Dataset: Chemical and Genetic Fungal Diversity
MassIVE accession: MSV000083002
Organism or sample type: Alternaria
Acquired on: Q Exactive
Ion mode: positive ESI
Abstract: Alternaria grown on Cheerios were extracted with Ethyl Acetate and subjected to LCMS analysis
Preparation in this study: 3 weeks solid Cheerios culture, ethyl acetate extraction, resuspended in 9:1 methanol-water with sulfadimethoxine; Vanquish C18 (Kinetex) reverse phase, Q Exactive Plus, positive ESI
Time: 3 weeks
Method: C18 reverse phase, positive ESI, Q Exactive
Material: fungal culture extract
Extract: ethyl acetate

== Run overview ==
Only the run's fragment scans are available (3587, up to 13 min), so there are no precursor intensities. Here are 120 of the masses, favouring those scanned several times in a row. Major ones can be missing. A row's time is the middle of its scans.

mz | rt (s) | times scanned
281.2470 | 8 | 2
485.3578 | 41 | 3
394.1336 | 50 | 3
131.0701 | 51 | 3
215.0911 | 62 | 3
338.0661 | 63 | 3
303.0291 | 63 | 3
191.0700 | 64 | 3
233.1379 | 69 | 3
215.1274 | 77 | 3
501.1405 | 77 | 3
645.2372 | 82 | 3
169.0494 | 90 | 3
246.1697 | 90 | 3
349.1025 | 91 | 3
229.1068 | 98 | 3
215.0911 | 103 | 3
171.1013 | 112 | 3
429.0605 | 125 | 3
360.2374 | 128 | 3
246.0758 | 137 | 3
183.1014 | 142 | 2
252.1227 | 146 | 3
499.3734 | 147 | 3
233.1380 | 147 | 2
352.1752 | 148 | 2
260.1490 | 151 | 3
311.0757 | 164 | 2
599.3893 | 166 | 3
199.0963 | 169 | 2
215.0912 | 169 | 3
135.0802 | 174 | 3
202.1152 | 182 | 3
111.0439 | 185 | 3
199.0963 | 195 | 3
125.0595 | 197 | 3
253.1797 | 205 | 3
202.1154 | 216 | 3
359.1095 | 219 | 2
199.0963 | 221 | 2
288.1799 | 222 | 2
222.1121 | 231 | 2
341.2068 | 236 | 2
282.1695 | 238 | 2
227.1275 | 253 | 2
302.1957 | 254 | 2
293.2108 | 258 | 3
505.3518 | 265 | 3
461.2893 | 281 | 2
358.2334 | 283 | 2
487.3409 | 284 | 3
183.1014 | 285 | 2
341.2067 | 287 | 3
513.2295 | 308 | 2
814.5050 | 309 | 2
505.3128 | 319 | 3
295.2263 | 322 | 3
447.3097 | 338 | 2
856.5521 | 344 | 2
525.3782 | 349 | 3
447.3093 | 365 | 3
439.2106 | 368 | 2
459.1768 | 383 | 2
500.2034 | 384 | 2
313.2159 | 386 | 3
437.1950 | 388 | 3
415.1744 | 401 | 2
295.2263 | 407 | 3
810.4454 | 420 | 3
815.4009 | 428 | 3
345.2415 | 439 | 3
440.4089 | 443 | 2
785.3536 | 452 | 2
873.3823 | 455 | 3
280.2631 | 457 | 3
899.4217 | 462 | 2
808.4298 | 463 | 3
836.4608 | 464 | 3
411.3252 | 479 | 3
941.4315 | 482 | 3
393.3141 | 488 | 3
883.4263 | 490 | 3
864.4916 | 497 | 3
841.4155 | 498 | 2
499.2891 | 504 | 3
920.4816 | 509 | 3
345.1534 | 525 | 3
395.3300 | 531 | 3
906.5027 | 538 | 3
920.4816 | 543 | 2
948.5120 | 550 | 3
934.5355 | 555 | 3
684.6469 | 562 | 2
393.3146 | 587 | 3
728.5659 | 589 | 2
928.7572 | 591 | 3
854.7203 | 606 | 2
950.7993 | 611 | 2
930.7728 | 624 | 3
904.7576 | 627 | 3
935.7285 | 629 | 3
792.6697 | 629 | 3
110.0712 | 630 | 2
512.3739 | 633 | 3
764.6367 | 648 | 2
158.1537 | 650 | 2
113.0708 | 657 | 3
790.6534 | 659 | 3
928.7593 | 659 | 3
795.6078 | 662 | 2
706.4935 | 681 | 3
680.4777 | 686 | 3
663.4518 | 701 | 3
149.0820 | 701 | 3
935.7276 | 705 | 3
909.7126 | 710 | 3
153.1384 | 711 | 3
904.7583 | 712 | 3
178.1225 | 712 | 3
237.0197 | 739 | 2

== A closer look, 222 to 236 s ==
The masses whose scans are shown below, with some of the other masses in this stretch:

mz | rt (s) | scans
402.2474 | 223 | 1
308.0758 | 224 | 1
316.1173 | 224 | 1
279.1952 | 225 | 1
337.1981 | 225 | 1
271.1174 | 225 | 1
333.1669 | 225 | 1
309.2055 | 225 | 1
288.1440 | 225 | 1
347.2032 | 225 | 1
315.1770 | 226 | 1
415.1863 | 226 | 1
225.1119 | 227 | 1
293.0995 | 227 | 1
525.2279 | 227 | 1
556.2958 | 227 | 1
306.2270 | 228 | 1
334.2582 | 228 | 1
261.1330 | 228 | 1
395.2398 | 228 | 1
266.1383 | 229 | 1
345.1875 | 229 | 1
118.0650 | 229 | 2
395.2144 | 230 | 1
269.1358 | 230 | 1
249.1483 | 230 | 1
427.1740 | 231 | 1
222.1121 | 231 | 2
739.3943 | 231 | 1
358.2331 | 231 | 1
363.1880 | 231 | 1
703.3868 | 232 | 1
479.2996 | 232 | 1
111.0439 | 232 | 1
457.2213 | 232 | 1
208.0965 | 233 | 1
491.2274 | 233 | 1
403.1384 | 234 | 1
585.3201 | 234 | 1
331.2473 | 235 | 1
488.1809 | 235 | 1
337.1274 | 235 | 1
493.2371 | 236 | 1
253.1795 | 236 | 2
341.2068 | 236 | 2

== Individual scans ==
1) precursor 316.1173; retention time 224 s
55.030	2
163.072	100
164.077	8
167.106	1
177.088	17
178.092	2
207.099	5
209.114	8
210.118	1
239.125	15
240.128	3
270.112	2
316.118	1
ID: The ion is C17H18NO5+. Another ion of the same compound would help confirm this. Much of the strong signal is not assigned to this ion.

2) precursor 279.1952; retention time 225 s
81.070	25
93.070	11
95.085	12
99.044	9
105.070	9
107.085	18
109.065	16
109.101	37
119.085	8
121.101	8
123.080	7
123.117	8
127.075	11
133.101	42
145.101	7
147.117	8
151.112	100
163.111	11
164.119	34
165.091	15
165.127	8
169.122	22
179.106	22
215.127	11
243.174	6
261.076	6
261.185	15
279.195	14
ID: The ion is C17H27O3+.
Peak formulas, by exact mass:
  81.070 = C6H9+
  93.070 = C7H9+
  95.085 = C7H11+
  99.044 = C5H7O2+
  105.070 = C8H9+
  107.085 = C8H11+
  109.065 = C7H9O+
  109.101 = C8H13+
  119.085 = C9H11+
  123.080 = C8H11O+
  123.117 = C9H15+
  127.075 = C7H11O2+
  133.101 = C10H13+
  145.101 = C11H13+
  147.117 = C11H15+
  151.112 = C10H15O+
  163.111 = C11H15O+
  164.119 = C11H16O+•
  165.091 = C10H13O2+
  165.127 = C11H17O+
  169.122 = C10H17O2+
  179.106 = C11H15O2+
  243.174 = C17H23O+ loss of 2 H2O
  261.185 = C17H25O2+ loss of H2O
  279.195 = precursor

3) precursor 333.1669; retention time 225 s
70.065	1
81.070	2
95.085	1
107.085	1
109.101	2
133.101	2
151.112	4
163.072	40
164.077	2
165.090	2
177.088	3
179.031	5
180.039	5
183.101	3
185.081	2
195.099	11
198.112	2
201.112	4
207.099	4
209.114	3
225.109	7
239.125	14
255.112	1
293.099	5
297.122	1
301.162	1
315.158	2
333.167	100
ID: Best ion formula, uncertain: C17H26NaO5+.
Peak formulas, by exact mass:
  109.101 = C8H13+
  133.101 = C10H13+
  151.112 = C10H15O+
  163.072 = C8H12NaO2+
  165.090 = C10H13O2+
  177.088 = C9H14NaO2+
  179.031 = C7H8NaO4+
  183.101 = C10H15O3+
  185.081 = C9H13O4+
  195.099 = C9H16NaO3+
  201.112 = C10H17O4+
  207.099 = C10H16NaO3+
  209.114 = C10H18NaO3+
  225.109 = C10H18NaO4+
  239.125 = C11H20NaO4+ loss of C6H6O
  333.167 = precursor

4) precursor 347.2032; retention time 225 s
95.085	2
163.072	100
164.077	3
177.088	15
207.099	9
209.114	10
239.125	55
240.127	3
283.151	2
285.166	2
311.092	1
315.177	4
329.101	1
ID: Tentatively COCNc1nc(N(COC)COC)nc(N(COC)COC)n1 (C13H26N6O5, [M+H]+). Likely class: Triazines.
Peak formulas, by exact mass:
  163.072 = C6H7N6+
  177.088 = C7H9N6+
Chance of each structure for C13H26N6O5 [M+H]+:
  COCNc1nc(N(COC)COC)nc(N(COC)COC)n1: 0.69
  something else: 0.31

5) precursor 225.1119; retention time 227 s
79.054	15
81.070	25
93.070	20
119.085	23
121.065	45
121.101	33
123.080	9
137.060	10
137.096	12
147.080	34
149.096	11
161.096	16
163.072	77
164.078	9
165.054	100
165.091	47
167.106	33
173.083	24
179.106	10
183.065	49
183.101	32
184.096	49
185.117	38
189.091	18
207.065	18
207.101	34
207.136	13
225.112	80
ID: Likely formula C12H16O4 ([M+H]+, ion C12H17O4+).
Peak formulas, by exact mass:
  79.054 = C6H7+
  81.070 = C6H9+
  93.070 = C7H9+
  119.085 = C9H11+
  121.065 = C8H9O+
  123.080 = C8H11O+
  137.060 = C8H9O2+ loss of C4H8O2
  137.096 = C9H13O+ loss of C3H4O3
  147.080 = C10H11O+ loss of C2H6O3
  149.096 = C10H13O+ loss of C2H4O3
  161.096 = C11H13O+ loss of CH2O2 + H2O
  165.054 = C9H9O3+ loss of C3H8O
  165.091 = C10H13O2+ loss of C2H4O2
  167.106 = C10H15O2+ loss of C2H2O2
  179.106 = C11H15O2+ loss of CH2O2
  183.065 = C9H11O4+ loss of C3H6
  183.101 = C10H15O3+ loss of C2H2O
  189.091 = C12H13O2+ loss of 2 H2O
  207.101 = C12H15O3+ loss of H2O
  225.112 = precursor
Chance of each structure for C12H16O4 [M+H]+:
  CC=CC1OC2CC(C)OC(=O)C2=CC1O: 0.11
  CC=CC1CC(O)=C2C(=O)OC(C)CC2O1 (in silico): 0.05
  CC1CCCC(=O)CC=CC(=O)CC(=O)O1 (in silico): 0.03
  something else: 0.81

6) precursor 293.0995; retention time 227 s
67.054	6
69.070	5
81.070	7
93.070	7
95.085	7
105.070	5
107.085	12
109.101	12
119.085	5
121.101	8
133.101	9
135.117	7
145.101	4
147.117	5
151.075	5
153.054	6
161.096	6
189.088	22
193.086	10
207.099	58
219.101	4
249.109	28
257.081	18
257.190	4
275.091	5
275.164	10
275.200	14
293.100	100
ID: Best ion formula, uncertain: C13H18NaO6+.
Peak formulas, by exact mass:
  67.054 = C5H7+
  69.070 = C5H9+
  81.070 = C6H9+
  93.070 = C7H9+
  95.085 = C7H11+
  105.070 = C8H9+
  107.085 = C8H11+
  109.101 = C8H13+
  119.085 = C9H11+
  133.101 = C10H13+
  135.117 = C10H15+
  145.101 = C11H13+
  147.117 = C11H15+
  151.075 = C9H11O2+
  153.054 = C8H9O3+
  161.096 = C11H13O+
  189.088 = C10H14NaO2+
  193.086 = C11H13O3+
  207.099 = C10H16NaO3+ loss of C3H2O3
  219.101 = C13H15O3+
  249.109 = C12H18NaO4+ loss of CO2
  293.100 = precursor

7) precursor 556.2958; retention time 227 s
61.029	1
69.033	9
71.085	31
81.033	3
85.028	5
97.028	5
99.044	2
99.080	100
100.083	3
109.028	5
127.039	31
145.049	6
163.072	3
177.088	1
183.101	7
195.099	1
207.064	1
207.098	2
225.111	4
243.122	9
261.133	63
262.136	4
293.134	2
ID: Likely formula C24H42O13 ([M+NH4]+, ion C24H46NO13+). Likely class: Saccharolipids.
Peak formulas, by exact mass:
  69.033 = C4H5O+
  71.085 = C5H11+
  85.028 = C4H5O2+
  97.028 = C5H5O2+
  99.080 = C6H11O+
  109.028 = C6H5O2+
  127.039 = C6H7O3+
  145.049 = C6H9O4+
  183.101 = C10H15O3+
  225.111 = C12H17O4+
  243.122 = C12H19O5+
  261.133 = C12H21O6+
Chance of each structure for C24H42O13 [M+NH4]+:
  CCC(C)CC(=O)OC1C(CO)OC(OC2(CO)OC(CO)C(O)C2O)C(OC(=O)CC(C)CC)C1O: 0.08
  CCCCCC(=O)OC1C(O)OC(COC2OC(CO)C(OC(=O)CCCCC)C(O)C2O)C(O)C1O: 0.04
  CCCCCC(=O)OCC1OC(OC2OC(COC(=O)CCCCC)C(O)C(O)C2O)C(O)C(O)C1O: 0.04
  CCCCCC(=O)OC1C(O)C(O)OC(COC2OC(CO)C(O)C(OC(=O)CCCCC)C2O)C1O: 0.03
  something else: 0.81

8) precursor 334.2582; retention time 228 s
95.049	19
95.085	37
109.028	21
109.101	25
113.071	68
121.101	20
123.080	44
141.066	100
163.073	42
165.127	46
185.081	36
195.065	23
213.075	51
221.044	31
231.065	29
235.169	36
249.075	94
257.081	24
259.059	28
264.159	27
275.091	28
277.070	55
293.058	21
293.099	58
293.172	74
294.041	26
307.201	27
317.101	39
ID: Best ion formula, uncertain: C17H36NO5+. Another ion of the same compound would help confirm this. Much of the strong signal is not assigned to this ion.

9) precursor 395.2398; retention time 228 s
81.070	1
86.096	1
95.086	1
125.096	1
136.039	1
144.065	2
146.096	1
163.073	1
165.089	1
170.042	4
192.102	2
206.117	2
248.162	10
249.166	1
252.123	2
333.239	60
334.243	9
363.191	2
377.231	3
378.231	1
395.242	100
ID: Likely formula C20H36O6 ([M+Na]+, ion C20H36NaO6+).
Peak formulas, by exact mass:
  333.239 = C19H34NaO3+ loss of CH2O3
  395.242 = precursor
Chance of each structure for C20H36O6 [M+Na]+:
  CCC1OC(=O)C(C)C(O)C(C)C(O)C(C)CC(C)C(=O)CC(O)C1C: 0.14
  CCC1OC(=O)CC(O)C(C)C(O)C(C)CC(C)C(=O)C(C)C(O)C1C: 0.13
  8,8a-Deoxyoleandolide, CC1CC(C)C(O)C(C)C(O)C(C)C(=O)OC(C)C(C)C(O)C(C)C1=O: 0.12
  something else: 0.61

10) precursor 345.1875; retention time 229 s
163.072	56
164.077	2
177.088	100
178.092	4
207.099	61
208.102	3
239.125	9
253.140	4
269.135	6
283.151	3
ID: Best ion formula, uncertain: C15H30NaO7+. Another ion of the same compound would help confirm this.
Peak formulas, by exact mass:
  239.125 = C11H20NaO4+
  269.135 = C12H22NaO5+ loss of C3H8O2

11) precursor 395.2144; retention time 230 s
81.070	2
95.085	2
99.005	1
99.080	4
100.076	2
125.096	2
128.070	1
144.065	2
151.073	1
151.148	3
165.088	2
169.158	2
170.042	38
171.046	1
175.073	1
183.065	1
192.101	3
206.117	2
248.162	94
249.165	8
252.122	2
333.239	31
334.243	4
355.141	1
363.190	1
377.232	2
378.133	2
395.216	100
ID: Best ion formula, uncertain: C18H32N2NaO6+.
Peak formulas, by exact mass:
  170.042 = C5H9NNaO4+
  248.162 = C13H23NNaO2+
  395.216 = precursor

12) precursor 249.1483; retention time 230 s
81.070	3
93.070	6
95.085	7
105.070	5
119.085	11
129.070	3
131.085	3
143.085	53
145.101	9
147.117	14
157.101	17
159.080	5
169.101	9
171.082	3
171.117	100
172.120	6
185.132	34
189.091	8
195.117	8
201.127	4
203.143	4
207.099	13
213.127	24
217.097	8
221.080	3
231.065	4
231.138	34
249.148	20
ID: Best ion formula, uncertain: C15H21O3+. This scan alone may not settle the call.
Peak formulas, by exact mass:
  93.070 = C7H9+
  95.085 = C7H11+
  105.070 = C8H9+
  119.085 = C9H11+
  143.085 = C11H11+
  145.101 = C11H13+
  147.117 = C11H15+
  157.101 = C12H13+ loss of C3H8O3
  159.080 = C11H11O+ loss of C4H10O2
  169.101 = C13H13+
  171.117 = C13H15+ loss of C2H6O3
  185.132 = C14H17+ loss of CH2O2 + H2O
  189.091 = C12H13O2+ loss of C3H8O
  195.117 = C15H15+ loss of 3 H2O
  201.127 = C14H17O+ loss of CH4O2
  203.143 = C14H19O+ loss of CH2O2
  213.127 = C15H17O+ loss of 2 H2O
  231.138 = C15H19O2+ loss of H2O
  249.148 = precursor

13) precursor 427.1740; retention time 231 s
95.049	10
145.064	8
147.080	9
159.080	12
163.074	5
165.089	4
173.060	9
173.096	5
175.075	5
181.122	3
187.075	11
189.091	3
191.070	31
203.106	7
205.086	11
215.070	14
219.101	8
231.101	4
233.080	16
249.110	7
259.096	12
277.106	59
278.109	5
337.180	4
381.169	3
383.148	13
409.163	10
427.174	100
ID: The ion is C24H27O7+.
Peak formulas, by exact mass:
  95.049 = C6H7O+
  145.064 = C10H9O+
  147.080 = C10H11O+
  159.080 = C11H11O+
  173.060 = C11H9O2+
  173.096 = C12H13O+
  175.075 = C11H11O2+
  181.122 = C11H17O2+
  187.075 = C12H11O2+
  189.091 = C12H13O2+
  191.070 = C11H11O3+
  203.106 = C13H15O2+
  205.086 = C12H13O3+
  215.070 = C13H11O3+
  219.101 = C13H15O3+
  231.101 = C14H15O3+
  233.080 = C13H13O4+
  259.096 = C15H15O4+
  277.106 = C15H17O5+
  337.180 = C22H25O3+ loss of C2H2O4
  381.169 = C23H25O5+ loss of CH2O2
  383.148 = C22H23O6+ loss of C2H4O
  409.163 = C24H25O6+ loss of H2O
  427.174 = precursor

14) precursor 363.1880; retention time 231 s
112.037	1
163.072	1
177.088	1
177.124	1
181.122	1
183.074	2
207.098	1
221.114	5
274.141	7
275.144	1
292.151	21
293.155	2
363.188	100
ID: Best ion formula, uncertain: C17H28N2NaO5+.
Peak formulas, by exact mass:
  112.037 = C3H7NNaO2+
  163.072 = C8H12NaO2+
  181.122 = C11H17O2+
  183.074 = C6H12N2NaO3+
  207.098 = C10H16NaO3+
  221.114 = C11H18NaO3+
  274.141 = C14H21NNaO3+ loss of C3H7NO2
  292.151 = C14H23NNaO4+ loss of C3H5NO
  363.188 = precursor

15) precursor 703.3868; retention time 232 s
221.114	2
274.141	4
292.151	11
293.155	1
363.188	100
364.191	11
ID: Likely formula C17H28N2O5 ([2M+Na]+, ion C34H56N4NaO10+). Another ion of the same compound would help confirm this.
Peak formulas, by exact mass:
  292.151 = C14H23NNaO4+
  363.188 = C17H28N2NaO5+

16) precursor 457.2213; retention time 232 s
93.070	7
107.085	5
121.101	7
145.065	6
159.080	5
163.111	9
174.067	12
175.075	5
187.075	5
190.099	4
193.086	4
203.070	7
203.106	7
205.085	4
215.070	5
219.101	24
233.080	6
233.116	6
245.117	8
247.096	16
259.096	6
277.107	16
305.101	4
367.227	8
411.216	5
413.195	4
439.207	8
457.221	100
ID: The ion is C26H33O7+.
Peak formulas, by exact mass:
  93.070 = C7H9+
  107.085 = C8H11+
  145.065 = C10H9O+
  159.080 = C11H11O+
  163.111 = C11H15O+
  174.067 = C11H10O2+•
  175.075 = C11H11O2+
  187.075 = C12H11O2+
  190.099 = C12H14O2+•
  193.086 = C11H13O3+
  203.070 = C12H11O3+
  203.106 = C13H15O2+
  205.085 = C12H13O3+
  215.070 = C13H11O3+
  219.101 = C13H15O3+
  233.080 = C13H13O4+
  233.116 = C14H17O3+
  245.117 = C15H17O3+
  247.096 = C14H15O4+
  259.096 = C15H15O4+
  277.107 = C15H17O5+
  305.101 = C16H17O6+
  367.227 = C24H31O3+ loss of C2H2O4
  411.216 = C25H31O5+ loss of CH2O2
  413.195 = C24H29O6+ loss of C2H4O
  457.221 = precursor

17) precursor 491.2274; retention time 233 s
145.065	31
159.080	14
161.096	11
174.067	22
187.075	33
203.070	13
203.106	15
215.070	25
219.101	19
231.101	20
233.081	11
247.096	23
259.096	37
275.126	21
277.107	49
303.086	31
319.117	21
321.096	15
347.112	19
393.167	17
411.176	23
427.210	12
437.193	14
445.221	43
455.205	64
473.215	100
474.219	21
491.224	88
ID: Best ion formula, uncertain: C26H35O9+.
Peak formulas, by exact mass:
  145.065 = C10H9O+
  159.080 = C11H11O+
  161.096 = C11H13O+
  174.067 = C11H10O2+•
  187.075 = C12H11O2+
  203.070 = C12H11O3+
  203.106 = C13H15O2+
  215.070 = C13H11O3+
  219.101 = C13H15O3+
  231.101 = C14H15O3+
  233.081 = C13H13O4+
  247.096 = C14H15O4+
  259.096 = C15H15O4+
  277.107 = C15H17O5+
  303.086 = C16H15O6+
  319.117 = C17H19O6+
  321.096 = C16H17O7+
  347.112 = C18H19O7+
  427.210 = C25H31O6+ loss of CH2O2 + H2O
  445.221 = C25H33O7+ loss of CH2O2
  455.205 = C26H31O7+ loss of 2 H2O
  473.215 = C26H33O8+ loss of H2O
  491.224 = precursor

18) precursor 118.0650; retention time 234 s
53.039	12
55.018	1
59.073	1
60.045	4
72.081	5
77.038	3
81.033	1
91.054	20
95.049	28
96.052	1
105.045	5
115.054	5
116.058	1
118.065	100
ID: The ion is C8H8N+. This scan alone may not settle the call.

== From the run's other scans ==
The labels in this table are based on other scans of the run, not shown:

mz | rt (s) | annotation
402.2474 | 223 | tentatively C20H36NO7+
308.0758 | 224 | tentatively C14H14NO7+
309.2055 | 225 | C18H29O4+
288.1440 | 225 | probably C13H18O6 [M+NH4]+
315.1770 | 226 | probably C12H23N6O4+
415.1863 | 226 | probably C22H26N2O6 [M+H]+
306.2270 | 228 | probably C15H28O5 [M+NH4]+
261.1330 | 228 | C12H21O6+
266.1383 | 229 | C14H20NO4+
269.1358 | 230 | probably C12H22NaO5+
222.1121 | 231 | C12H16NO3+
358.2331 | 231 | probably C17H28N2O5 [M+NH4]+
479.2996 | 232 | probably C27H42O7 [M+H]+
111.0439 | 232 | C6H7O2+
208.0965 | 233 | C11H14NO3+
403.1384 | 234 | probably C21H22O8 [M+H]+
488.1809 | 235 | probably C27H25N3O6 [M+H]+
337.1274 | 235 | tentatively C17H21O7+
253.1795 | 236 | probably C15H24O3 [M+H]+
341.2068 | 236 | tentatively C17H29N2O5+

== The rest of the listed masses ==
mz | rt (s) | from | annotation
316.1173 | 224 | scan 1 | probably C17H18NO5+ (the spectrum may be mixed)
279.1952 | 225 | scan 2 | C17H27O3+
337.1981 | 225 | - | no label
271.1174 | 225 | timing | probably [M+H]+ of the molecule that gives 288.1440 (C13H18O6)
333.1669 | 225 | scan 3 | tentatively C17H26NaO5+
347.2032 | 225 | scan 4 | tentatively COCNc1nc(N(COC)COC)nc(N(COC)COC)n1, C13H26N6O5 [M+H]+, usually a lab contaminant
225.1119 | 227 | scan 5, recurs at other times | probably C12H16O4 [M+H]+ (perhaps background, or a peak's tail)
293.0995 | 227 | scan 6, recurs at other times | tentatively C13H18NaO6+ (perhaps background, or a peak's tail)
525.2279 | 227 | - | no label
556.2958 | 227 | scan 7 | probably C24H42O13 [M+NH4]+
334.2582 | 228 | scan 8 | tentatively C17H36NO5+ (the spectrum may be mixed)
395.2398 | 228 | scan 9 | probably C20H36O6 [M+Na]+
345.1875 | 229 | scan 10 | tentatively C15H30NaO7+
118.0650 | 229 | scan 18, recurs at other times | probably C8H8N+ (perhaps background, or a peak's tail)
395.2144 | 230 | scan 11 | tentatively C18H32N2NaO6+
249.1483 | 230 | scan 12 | tentatively C15H21O3+
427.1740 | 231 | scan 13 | C24H27O7+
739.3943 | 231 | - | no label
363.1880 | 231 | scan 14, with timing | probably [M+Na]+ of the molecule that gives 358.2331 (C17H28N2O5)
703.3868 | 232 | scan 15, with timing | probably [2M+Na]+ of the molecule that gives 358.2331 (C17H28N2O5)
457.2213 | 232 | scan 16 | C26H33O7+
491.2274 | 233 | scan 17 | tentatively C26H35O9+
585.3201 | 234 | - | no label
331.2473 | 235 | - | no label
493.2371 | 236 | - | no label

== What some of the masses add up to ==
- At 225 s, 2 masses probably come from one molecule, C13H18O6: 288.1440 [M+NH4]+ and 271.1174 [M+H]+.
- At 231 s, 3 masses probably come from one molecule, C17H28N2O5: 358.2331 [M+NH4]+, 363.1880 [M+Na]+ and 703.3868 [2M+Na]+.